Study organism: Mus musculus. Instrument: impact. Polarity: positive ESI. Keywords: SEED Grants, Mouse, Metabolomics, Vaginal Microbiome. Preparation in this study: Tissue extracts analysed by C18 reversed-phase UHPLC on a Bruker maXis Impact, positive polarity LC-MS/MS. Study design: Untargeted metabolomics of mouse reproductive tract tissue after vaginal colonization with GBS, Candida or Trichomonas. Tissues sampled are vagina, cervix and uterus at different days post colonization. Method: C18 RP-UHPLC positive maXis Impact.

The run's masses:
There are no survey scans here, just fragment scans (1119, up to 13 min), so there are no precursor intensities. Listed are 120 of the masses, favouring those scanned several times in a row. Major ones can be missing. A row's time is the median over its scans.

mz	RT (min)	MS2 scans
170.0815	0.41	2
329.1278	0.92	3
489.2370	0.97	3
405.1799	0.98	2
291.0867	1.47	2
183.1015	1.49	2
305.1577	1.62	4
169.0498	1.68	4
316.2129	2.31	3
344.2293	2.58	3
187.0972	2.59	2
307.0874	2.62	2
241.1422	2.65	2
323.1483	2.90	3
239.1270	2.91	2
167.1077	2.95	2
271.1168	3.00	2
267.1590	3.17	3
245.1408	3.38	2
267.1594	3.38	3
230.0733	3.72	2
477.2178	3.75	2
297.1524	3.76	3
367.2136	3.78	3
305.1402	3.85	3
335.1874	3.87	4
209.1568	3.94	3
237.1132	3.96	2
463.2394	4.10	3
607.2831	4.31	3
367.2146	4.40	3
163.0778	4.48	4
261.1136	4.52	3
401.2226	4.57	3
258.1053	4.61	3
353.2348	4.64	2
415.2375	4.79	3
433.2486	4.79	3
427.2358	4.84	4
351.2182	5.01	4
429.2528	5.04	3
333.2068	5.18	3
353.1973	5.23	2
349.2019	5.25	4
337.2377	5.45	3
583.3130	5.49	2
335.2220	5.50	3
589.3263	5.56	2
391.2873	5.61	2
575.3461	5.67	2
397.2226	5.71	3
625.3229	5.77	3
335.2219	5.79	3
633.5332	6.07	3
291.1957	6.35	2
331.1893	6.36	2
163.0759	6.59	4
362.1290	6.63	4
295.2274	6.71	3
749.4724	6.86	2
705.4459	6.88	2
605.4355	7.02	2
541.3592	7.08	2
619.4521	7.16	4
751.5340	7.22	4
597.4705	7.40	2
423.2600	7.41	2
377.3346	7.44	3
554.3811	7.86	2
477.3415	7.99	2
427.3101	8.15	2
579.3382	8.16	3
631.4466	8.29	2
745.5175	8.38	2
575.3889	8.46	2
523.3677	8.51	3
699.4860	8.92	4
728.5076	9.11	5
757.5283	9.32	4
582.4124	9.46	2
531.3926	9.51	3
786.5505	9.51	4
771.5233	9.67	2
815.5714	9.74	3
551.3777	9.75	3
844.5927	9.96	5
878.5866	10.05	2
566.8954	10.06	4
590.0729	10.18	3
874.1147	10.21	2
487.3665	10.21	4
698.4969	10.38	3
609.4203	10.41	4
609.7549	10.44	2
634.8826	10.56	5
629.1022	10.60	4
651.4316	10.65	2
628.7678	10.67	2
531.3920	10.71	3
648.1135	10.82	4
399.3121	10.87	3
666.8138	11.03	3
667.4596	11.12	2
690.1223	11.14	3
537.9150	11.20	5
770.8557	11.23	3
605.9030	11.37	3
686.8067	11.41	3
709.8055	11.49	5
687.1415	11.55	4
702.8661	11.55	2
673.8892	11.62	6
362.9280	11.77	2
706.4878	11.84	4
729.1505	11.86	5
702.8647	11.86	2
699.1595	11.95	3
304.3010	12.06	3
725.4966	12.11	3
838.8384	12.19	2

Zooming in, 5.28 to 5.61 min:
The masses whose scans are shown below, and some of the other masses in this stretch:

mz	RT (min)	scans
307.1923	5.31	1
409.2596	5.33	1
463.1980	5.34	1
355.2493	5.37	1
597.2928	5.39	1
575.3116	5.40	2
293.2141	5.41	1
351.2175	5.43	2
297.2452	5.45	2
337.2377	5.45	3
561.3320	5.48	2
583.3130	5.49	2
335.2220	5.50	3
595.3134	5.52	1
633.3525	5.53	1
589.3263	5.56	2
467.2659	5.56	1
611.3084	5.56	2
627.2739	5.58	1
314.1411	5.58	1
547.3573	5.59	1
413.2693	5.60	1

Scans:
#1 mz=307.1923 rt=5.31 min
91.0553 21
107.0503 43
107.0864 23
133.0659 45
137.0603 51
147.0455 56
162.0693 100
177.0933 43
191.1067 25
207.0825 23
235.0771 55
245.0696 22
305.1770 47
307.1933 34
Best ion formula, uncertain: C18H27O4+. Confidence 0.55.
Fragment ions:
  m/z 91.0553 C7H7+
  m/z 107.0503 C7H7O+
  m/z 107.0864 C8H11+
  m/z 133.0659 C9H9O+
  m/z 137.0603 C8H9O2+
  m/z 147.0455 C9H7O2+
  m/z 162.0693 C10H10O2+•
  m/z 191.1067 C12H15O2+
  m/z 307.1933 C18H27O4+ (precursor)

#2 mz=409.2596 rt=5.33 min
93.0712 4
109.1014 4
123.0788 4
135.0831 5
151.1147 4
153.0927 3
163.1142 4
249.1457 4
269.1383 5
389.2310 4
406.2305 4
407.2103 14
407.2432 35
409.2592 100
Best ion formula, uncertain: C23H37O6+.

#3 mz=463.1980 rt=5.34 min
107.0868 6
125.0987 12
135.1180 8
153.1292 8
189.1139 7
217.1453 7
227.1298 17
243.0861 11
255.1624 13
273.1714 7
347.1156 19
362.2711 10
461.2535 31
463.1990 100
Low-mass fragments fit 153.1292 C10H17O+, 135.1180 C10H15+, 107.0868 C8H11+. Formula: undetermined. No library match.

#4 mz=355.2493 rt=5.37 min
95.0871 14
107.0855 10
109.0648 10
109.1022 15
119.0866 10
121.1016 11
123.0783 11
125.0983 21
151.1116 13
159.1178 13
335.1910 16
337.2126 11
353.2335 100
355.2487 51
Best ion formula, uncertain: C20H35O5+. This ion alone may not settle the call.

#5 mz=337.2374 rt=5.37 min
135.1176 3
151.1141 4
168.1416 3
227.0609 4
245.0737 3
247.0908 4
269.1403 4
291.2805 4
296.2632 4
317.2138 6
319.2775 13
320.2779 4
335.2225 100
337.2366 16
The ion is C20H33O4+.

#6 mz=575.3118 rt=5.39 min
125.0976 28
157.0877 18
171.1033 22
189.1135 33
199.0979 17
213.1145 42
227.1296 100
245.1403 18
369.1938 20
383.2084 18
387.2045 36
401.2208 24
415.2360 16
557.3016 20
Best ion formula, uncertain: C28H47O12+.
Fragment ions:
  m/z 125.0976 C8H13O+
  m/z 157.0877 C8H13O3+
  m/z 171.1033 C9H15O3+
  m/z 189.1135 C9H17O4+
  m/z 199.0979 C10H15O4+
  m/z 213.1145 C11H17O4+
  m/z 227.1296 C12H19O4+
  m/z 245.1403 C12H21O5+
  m/z 369.1938 C19H29O7+
  m/z 383.2084 C20H31O7+
  m/z 387.2045 C19H31O8+
  m/z 401.2208 C20H33O8+
  m/z 415.2360 C21H35O8+
  m/z 557.3016 C28H45O11+

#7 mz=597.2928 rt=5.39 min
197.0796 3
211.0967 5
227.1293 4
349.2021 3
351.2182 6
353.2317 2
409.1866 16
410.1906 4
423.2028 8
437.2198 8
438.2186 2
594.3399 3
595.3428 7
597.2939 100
Best ion formula, uncertain: C28H46NaO12+.
Fragment ions:
  m/z 197.0796 C8H14NaO4+
  m/z 227.1293 C12H19O4+
  m/z 353.2317 C18H34NaO5+
  m/z 597.2939 C28H46NaO12+ (precursor)

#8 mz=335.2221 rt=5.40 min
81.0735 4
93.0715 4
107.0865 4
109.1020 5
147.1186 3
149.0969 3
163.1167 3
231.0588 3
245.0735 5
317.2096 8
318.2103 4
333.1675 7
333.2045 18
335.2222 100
The ion is C20H31O4+.

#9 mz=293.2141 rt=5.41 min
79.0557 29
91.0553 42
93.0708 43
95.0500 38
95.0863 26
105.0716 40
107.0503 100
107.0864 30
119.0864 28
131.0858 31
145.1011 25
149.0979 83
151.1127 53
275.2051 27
The ion is C18H29O3+. Confidence 1.00.
Fragment ions:
  m/z 79.0557 C6H7+
  m/z 91.0553 C7H7+
  m/z 93.0708 C7H9+
  m/z 95.0500 C6H7O+
  m/z 95.0863 C7H11+
  m/z 105.0716 C8H9+
  m/z 107.0503 C7H7O+
  m/z 107.0864 C8H11+
  m/z 119.0864 C9H11+
  m/z 131.0858 C10H11+
  m/z 145.1011 C11H13+
  m/z 149.0979 C10H13O+
  m/z 151.1127 C10H15O+

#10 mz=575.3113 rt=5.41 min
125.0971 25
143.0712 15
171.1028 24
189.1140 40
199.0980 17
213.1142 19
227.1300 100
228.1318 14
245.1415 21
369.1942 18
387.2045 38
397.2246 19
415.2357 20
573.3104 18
Best ion formula, uncertain: C28H47O12+.
Fragment ions:
  m/z 125.0971 C8H13O+
  m/z 143.0712 C7H11O3+
  m/z 171.1028 C9H15O3+
  m/z 189.1140 C9H17O4+
  m/z 199.0980 C10H15O4+
  m/z 213.1142 C11H17O4+
  m/z 227.1300 C12H19O4+
  m/z 369.1942 C19H29O7+
  m/z 387.2045 C19H31O8+
  m/z 397.2246 C21H33O7+
  m/z 415.2357 C21H35O8+

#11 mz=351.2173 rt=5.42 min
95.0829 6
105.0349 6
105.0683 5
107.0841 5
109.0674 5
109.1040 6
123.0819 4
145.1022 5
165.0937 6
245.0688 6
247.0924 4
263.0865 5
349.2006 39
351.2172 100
Likely formula C20H30O5 ([M+H]+, ion C20H31O5+).

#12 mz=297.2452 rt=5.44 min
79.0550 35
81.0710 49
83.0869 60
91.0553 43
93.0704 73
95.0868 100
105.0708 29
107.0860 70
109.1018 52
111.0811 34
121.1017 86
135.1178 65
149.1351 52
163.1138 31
Low-mass fragments fit 135.1178 C10H15+, 95.0868 C7H11+, 93.0704 C7H9+, 91.0553 C7H7+, 83.0869 C6H11+, 81.0710 C6H9+, 79.0550 C6H7+. Formula: undetermined. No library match.

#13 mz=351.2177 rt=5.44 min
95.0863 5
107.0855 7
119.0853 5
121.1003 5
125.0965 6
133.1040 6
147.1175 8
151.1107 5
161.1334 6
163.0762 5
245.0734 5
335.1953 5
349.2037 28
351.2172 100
Best ion formula, uncertain: C20H31O5+.

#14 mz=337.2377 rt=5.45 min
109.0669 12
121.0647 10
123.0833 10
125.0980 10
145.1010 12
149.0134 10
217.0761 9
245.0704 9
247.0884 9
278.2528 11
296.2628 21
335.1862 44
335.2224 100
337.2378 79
The ion is C20H33O4+.

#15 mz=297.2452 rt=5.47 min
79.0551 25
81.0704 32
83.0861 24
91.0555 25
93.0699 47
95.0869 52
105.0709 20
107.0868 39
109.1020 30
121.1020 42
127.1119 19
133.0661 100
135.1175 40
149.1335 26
Best ion formula, uncertain: C18H33O3+. Confidence 0.75.
Fragment ions:
  m/z 79.0551 C6H7+
  m/z 81.0704 C6H9+
  m/z 83.0861 C6H11+
  m/z 91.0555 C7H7+
  m/z 93.0699 C7H9+
  m/z 95.0869 C7H11+
  m/z 105.0709 C8H9+
  m/z 107.0868 C8H11+
  m/z 109.1020 C8H13+
  m/z 121.1020 C9H13+
  m/z 127.1119 C8H15O+
  m/z 133.0661 C9H9O+
  m/z 135.1175 C10H15+
  m/z 149.1335 C11H17+

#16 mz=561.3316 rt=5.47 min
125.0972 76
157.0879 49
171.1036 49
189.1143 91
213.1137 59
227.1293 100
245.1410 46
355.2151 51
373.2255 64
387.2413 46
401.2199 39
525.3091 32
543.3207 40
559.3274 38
Best ion formula, uncertain: C28H49O11+.
Fragment ions:
  m/z 125.0972 C8H13O+
  m/z 157.0879 C8H13O3+
  m/z 171.1036 C9H15O3+
  m/z 189.1143 C9H17O4+
  m/z 213.1137 C11H17O4+
  m/z 227.1293 C12H19O4+
  m/z 245.1410 C12H21O5+
  m/z 355.2151 C19H31O6+
  m/z 373.2255 C19H33O7+
  m/z 387.2413 C20H35O7+
  m/z 401.2199 C20H33O8+
  m/z 525.3091 C28H45O9+
  m/z 543.3207 C28H47O10+

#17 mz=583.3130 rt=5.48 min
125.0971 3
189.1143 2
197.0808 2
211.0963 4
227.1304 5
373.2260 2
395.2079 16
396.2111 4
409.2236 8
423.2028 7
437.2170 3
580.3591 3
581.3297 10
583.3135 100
Best ion formula, uncertain: C28H48NaO11+.
Fragment ions:
  m/z 125.0971 C8H13O+
  m/z 189.1143 C9H17O4+
  m/z 227.1304 C12H19O4+
  m/z 373.2260 C19H33O7+
  m/z 423.2028 C20H32NaO8+
  m/z 437.2170 C21H34NaO8+
  m/z 583.3135 C28H48NaO11+ (precursor)

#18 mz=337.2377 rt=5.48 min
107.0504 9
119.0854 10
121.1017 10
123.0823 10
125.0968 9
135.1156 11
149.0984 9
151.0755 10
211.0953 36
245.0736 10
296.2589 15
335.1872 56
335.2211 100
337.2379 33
The ion is C20H33O4+. A better scan would help confirm this.

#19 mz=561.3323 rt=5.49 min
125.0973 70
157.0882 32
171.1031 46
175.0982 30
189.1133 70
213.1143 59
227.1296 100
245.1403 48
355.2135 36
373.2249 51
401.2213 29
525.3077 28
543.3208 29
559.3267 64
Best ion formula, uncertain: C28H49O11+.
Fragment ions:
  m/z 125.0973 C8H13O+
  m/z 171.1031 C9H15O3+
  m/z 175.0982 C8H15O4+
  m/z 189.1133 C9H17O4+
  m/z 213.1143 C11H17O4+
  m/z 227.1296 C12H19O4+
  m/z 245.1403 C12H21O5+
  m/z 355.2135 C19H31O6+
  m/z 373.2249 C19H33O7+
  m/z 401.2213 C20H33O8+
  m/z 525.3077 C28H45O9+
  m/z 543.3208 C28H47O10+

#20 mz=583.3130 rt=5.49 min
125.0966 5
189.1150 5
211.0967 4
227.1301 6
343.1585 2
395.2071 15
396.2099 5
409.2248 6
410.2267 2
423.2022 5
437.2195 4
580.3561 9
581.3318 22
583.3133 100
Best ion formula, uncertain: C28H48NaO11+. This ion alone may not settle the call. Confidence 0.78.
Fragment ions:
  m/z 125.0966 C8H13O+
  m/z 227.1301 C12H19O4+
  m/z 423.2022 C20H32NaO8+
  m/z 437.2195 C21H34NaO8+
  m/z 583.3133 C28H48NaO11+ (precursor)

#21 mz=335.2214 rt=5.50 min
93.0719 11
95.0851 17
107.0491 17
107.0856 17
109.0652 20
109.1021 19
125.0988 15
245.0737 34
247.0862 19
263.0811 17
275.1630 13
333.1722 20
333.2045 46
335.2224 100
Likely formula C20H30O4 ([M+H]+, ion C20H31O4+).

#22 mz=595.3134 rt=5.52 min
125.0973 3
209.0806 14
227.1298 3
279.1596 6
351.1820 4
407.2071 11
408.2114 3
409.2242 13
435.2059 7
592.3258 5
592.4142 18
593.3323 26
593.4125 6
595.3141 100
Low-mass fragments fit 125.0973 C8H13O+. Formula: undetermined. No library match.

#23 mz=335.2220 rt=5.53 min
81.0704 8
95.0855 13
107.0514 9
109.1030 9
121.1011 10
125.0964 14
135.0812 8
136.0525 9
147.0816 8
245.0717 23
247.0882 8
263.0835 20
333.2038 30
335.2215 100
Likely formula C20H30O4 ([M+H]+, ion C20H31O4+).

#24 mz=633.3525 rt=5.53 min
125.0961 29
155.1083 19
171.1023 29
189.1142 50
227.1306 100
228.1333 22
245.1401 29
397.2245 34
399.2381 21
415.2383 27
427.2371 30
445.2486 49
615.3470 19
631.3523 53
Best ion formula, uncertain: C31H53O13+.
Fragment ions:
  m/z 125.0961 C8H13O+
  m/z 155.1083 C9H15O2+
  m/z 171.1023 C9H15O3+
  m/z 189.1142 C9H17O4+
  m/z 227.1306 C12H19O4+
  m/z 245.1401 C12H21O5+
  m/z 397.2245 C21H33O7+
  m/z 399.2381 C21H35O7+
  m/z 427.2371 C22H35O8+
  m/z 445.2486 C22H37O9+

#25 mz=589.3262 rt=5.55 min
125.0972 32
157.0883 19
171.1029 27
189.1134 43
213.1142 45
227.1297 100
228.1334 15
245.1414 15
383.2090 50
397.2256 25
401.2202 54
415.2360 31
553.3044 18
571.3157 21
Best ion formula, uncertain: C29H49O12+.
Fragment ions:
  m/z 125.0972 C8H13O+
  m/z 171.1029 C9H15O3+
  m/z 189.1134 C9H17O4+
  m/z 213.1142 C11H17O4+
  m/z 227.1297 C12H19O4+
  m/z 245.1414 C12H21O5+
  m/z 383.2090 C20H31O7+
  m/z 397.2256 C21H33O7+
  m/z 401.2202 C20H33O8+
  m/z 415.2360 C21H35O8+
  m/z 553.3044 C29H45O10+
  m/z 571.3157 C29H47O11+

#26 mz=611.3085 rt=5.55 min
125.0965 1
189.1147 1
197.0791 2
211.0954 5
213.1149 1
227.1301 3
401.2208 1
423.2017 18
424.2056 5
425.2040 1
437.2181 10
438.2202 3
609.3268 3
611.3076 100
Best ion formula, uncertain: C29H48NaO12+.
Fragment ions:
  m/z 125.0965 C8H13O+
  m/z 197.0791 C8H14NaO4+
  m/z 211.0954 C9H16NaO4+
  m/z 227.1301 C12H19O4+
  m/z 401.2208 C20H33O8+
  m/z 611.3076 C29H48NaO12+ (precursor)

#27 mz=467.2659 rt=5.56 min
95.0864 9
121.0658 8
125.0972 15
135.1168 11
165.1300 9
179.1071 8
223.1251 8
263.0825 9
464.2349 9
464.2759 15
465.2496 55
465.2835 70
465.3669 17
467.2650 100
Low-mass fragments fit 125.0972 C8H13O+, 95.0864 C7H11+. Formula: undetermined. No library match.

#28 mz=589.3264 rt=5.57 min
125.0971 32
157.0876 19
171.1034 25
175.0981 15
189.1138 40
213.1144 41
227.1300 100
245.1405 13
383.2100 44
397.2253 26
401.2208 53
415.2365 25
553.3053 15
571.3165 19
Best ion formula, uncertain: C29H49O12+.
Fragment ions:
  m/z 125.0971 C8H13O+
  m/z 157.0876 C8H13O3+
  m/z 171.1034 C9H15O3+
  m/z 175.0981 C8H15O4+
  m/z 189.1138 C9H17O4+
  m/z 213.1144 C11H17O4+
  m/z 227.1300 C12H19O4+
  m/z 245.1405 C12H21O5+
  m/z 383.2100 C20H31O7+
  m/z 397.2253 C21H33O7+
  m/z 401.2208 C20H33O8+
  m/z 415.2365 C21H35O8+
  m/z 553.3053 C29H45O10+
  m/z 571.3165 C29H47O11+

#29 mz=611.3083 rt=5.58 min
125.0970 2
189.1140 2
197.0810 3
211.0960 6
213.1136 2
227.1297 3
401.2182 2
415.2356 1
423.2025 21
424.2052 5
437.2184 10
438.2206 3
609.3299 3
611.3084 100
Best ion formula, uncertain: C29H48NaO12+.
Fragment ions:
  m/z 125.0970 C8H13O+
  m/z 189.1140 C9H17O4+
  m/z 197.0810 C10H13O4+
  m/z 211.0960 C9H16NaO4+
  m/z 213.1136 C11H17O4+
  m/z 227.1297 C12H19O4+
  m/z 415.2356 C21H35O8+
  m/z 611.3084 C29H48NaO12+ (precursor)

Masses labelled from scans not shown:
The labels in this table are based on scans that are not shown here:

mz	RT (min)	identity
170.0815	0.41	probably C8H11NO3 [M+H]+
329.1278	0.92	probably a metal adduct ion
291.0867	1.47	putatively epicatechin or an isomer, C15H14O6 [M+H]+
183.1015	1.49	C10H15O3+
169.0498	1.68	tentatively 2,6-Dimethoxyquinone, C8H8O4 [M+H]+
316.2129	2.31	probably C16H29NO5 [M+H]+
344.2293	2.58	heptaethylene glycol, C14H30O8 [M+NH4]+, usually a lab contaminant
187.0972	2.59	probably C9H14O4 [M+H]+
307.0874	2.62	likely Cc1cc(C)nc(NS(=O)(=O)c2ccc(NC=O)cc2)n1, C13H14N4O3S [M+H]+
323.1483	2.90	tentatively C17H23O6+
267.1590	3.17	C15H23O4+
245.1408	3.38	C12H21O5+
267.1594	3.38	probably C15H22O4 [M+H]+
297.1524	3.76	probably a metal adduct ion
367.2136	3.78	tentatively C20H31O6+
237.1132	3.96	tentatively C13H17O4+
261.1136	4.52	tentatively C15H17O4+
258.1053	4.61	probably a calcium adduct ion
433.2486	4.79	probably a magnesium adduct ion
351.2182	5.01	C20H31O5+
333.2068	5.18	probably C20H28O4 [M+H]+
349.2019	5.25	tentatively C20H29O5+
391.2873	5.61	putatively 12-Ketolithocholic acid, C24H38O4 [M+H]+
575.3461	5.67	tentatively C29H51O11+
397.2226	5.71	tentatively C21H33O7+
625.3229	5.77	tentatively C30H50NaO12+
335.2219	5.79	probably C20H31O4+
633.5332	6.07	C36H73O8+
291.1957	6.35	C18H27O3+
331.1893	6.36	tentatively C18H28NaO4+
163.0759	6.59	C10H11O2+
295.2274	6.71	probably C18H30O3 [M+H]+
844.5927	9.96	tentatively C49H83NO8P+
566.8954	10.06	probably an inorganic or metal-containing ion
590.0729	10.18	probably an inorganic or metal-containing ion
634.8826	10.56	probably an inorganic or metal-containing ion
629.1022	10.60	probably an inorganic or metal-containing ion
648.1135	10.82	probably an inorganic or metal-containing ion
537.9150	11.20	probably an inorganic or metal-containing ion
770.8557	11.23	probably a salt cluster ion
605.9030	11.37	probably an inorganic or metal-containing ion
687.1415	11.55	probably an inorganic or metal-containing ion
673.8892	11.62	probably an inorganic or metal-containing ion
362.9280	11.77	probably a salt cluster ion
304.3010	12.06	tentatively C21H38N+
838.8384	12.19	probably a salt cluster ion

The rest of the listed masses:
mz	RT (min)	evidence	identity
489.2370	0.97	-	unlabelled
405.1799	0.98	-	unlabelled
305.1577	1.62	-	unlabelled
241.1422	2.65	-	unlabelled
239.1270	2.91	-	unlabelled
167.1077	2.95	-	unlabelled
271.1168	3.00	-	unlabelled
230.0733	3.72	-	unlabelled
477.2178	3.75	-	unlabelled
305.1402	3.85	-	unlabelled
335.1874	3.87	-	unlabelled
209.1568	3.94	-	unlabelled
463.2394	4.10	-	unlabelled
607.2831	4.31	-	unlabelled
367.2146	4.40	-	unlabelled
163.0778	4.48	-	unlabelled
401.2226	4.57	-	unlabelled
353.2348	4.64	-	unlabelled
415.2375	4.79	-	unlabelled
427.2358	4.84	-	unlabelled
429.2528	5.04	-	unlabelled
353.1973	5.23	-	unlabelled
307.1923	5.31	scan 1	tentatively C18H27O4+
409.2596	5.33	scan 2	tentatively C23H37O6+
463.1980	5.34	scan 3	unlabelled
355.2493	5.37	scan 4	tentatively C20H35O5+
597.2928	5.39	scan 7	tentatively C28H46NaO12+
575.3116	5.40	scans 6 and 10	tentatively C28H47O12+
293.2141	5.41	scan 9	C18H29O3+
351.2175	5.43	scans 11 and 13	probably C20H30O5 [M+H]+
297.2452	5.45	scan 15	tentatively C18H33O3+
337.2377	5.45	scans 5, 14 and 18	probably C20H33O4+
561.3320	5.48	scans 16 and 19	tentatively C28H49O11+
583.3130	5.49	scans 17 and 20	tentatively C28H48NaO11+
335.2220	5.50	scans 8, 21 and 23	probably C20H30O4 [M+H]+
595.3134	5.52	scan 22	unlabelled
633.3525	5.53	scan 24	tentatively C31H53O13+
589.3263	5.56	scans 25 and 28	tentatively C29H49O12+
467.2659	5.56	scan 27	unlabelled
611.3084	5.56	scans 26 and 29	tentatively C29H48NaO12+
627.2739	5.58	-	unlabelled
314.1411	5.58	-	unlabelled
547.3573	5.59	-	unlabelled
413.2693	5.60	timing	probably [M+Na]+ of the molecule that gives 391.2873 (putatively 12-Ketolithocholic acid)
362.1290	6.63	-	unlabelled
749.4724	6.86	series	probably a PEG-type polymer or detergent, one of a series 44.026 Da apart in neutral mass
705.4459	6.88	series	probably a PEG-type polymer or detergent, one of a series 44.026 Da apart in neutral mass
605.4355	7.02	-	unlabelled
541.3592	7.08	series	probably a PEG-type polymer or detergent, one of a series 44.026 Da apart in neutral mass
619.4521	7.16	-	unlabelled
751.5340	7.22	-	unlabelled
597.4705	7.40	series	probably a PEG-type polymer or detergent, one of a series 44.026 Da apart in neutral mass
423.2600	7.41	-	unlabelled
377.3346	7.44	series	probably a PEG-type polymer or detergent, one of a series 44.026 Da apart in neutral mass
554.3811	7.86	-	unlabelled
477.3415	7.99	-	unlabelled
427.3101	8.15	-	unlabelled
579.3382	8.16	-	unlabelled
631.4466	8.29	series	probably a PEG-type polymer or detergent, one of a series 44.026 Da apart in neutral mass
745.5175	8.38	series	probably a PEG-type polymer or detergent, one of a series 44.026 Da apart in neutral mass
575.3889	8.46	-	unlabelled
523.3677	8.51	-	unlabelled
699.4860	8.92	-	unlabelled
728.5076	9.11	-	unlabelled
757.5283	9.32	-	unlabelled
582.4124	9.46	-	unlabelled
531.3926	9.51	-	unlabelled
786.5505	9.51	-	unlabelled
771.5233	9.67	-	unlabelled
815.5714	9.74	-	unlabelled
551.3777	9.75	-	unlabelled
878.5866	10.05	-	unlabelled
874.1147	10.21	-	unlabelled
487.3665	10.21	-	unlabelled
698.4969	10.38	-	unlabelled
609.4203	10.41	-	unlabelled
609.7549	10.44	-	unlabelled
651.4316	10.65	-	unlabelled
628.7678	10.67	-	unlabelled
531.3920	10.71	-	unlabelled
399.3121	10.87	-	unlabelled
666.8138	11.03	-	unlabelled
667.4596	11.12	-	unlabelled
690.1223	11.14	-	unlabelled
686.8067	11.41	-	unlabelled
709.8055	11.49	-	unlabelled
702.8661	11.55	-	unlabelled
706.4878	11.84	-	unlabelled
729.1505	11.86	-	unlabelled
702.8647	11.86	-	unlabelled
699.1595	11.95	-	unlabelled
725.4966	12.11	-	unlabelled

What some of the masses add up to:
- At 5.61 min, 2 masses probably come from one molecule, putatively 12-Ketolithocholic acid (C24H38O4): 391.2873 [M+H]+ and 413.2693 [M+Na]+.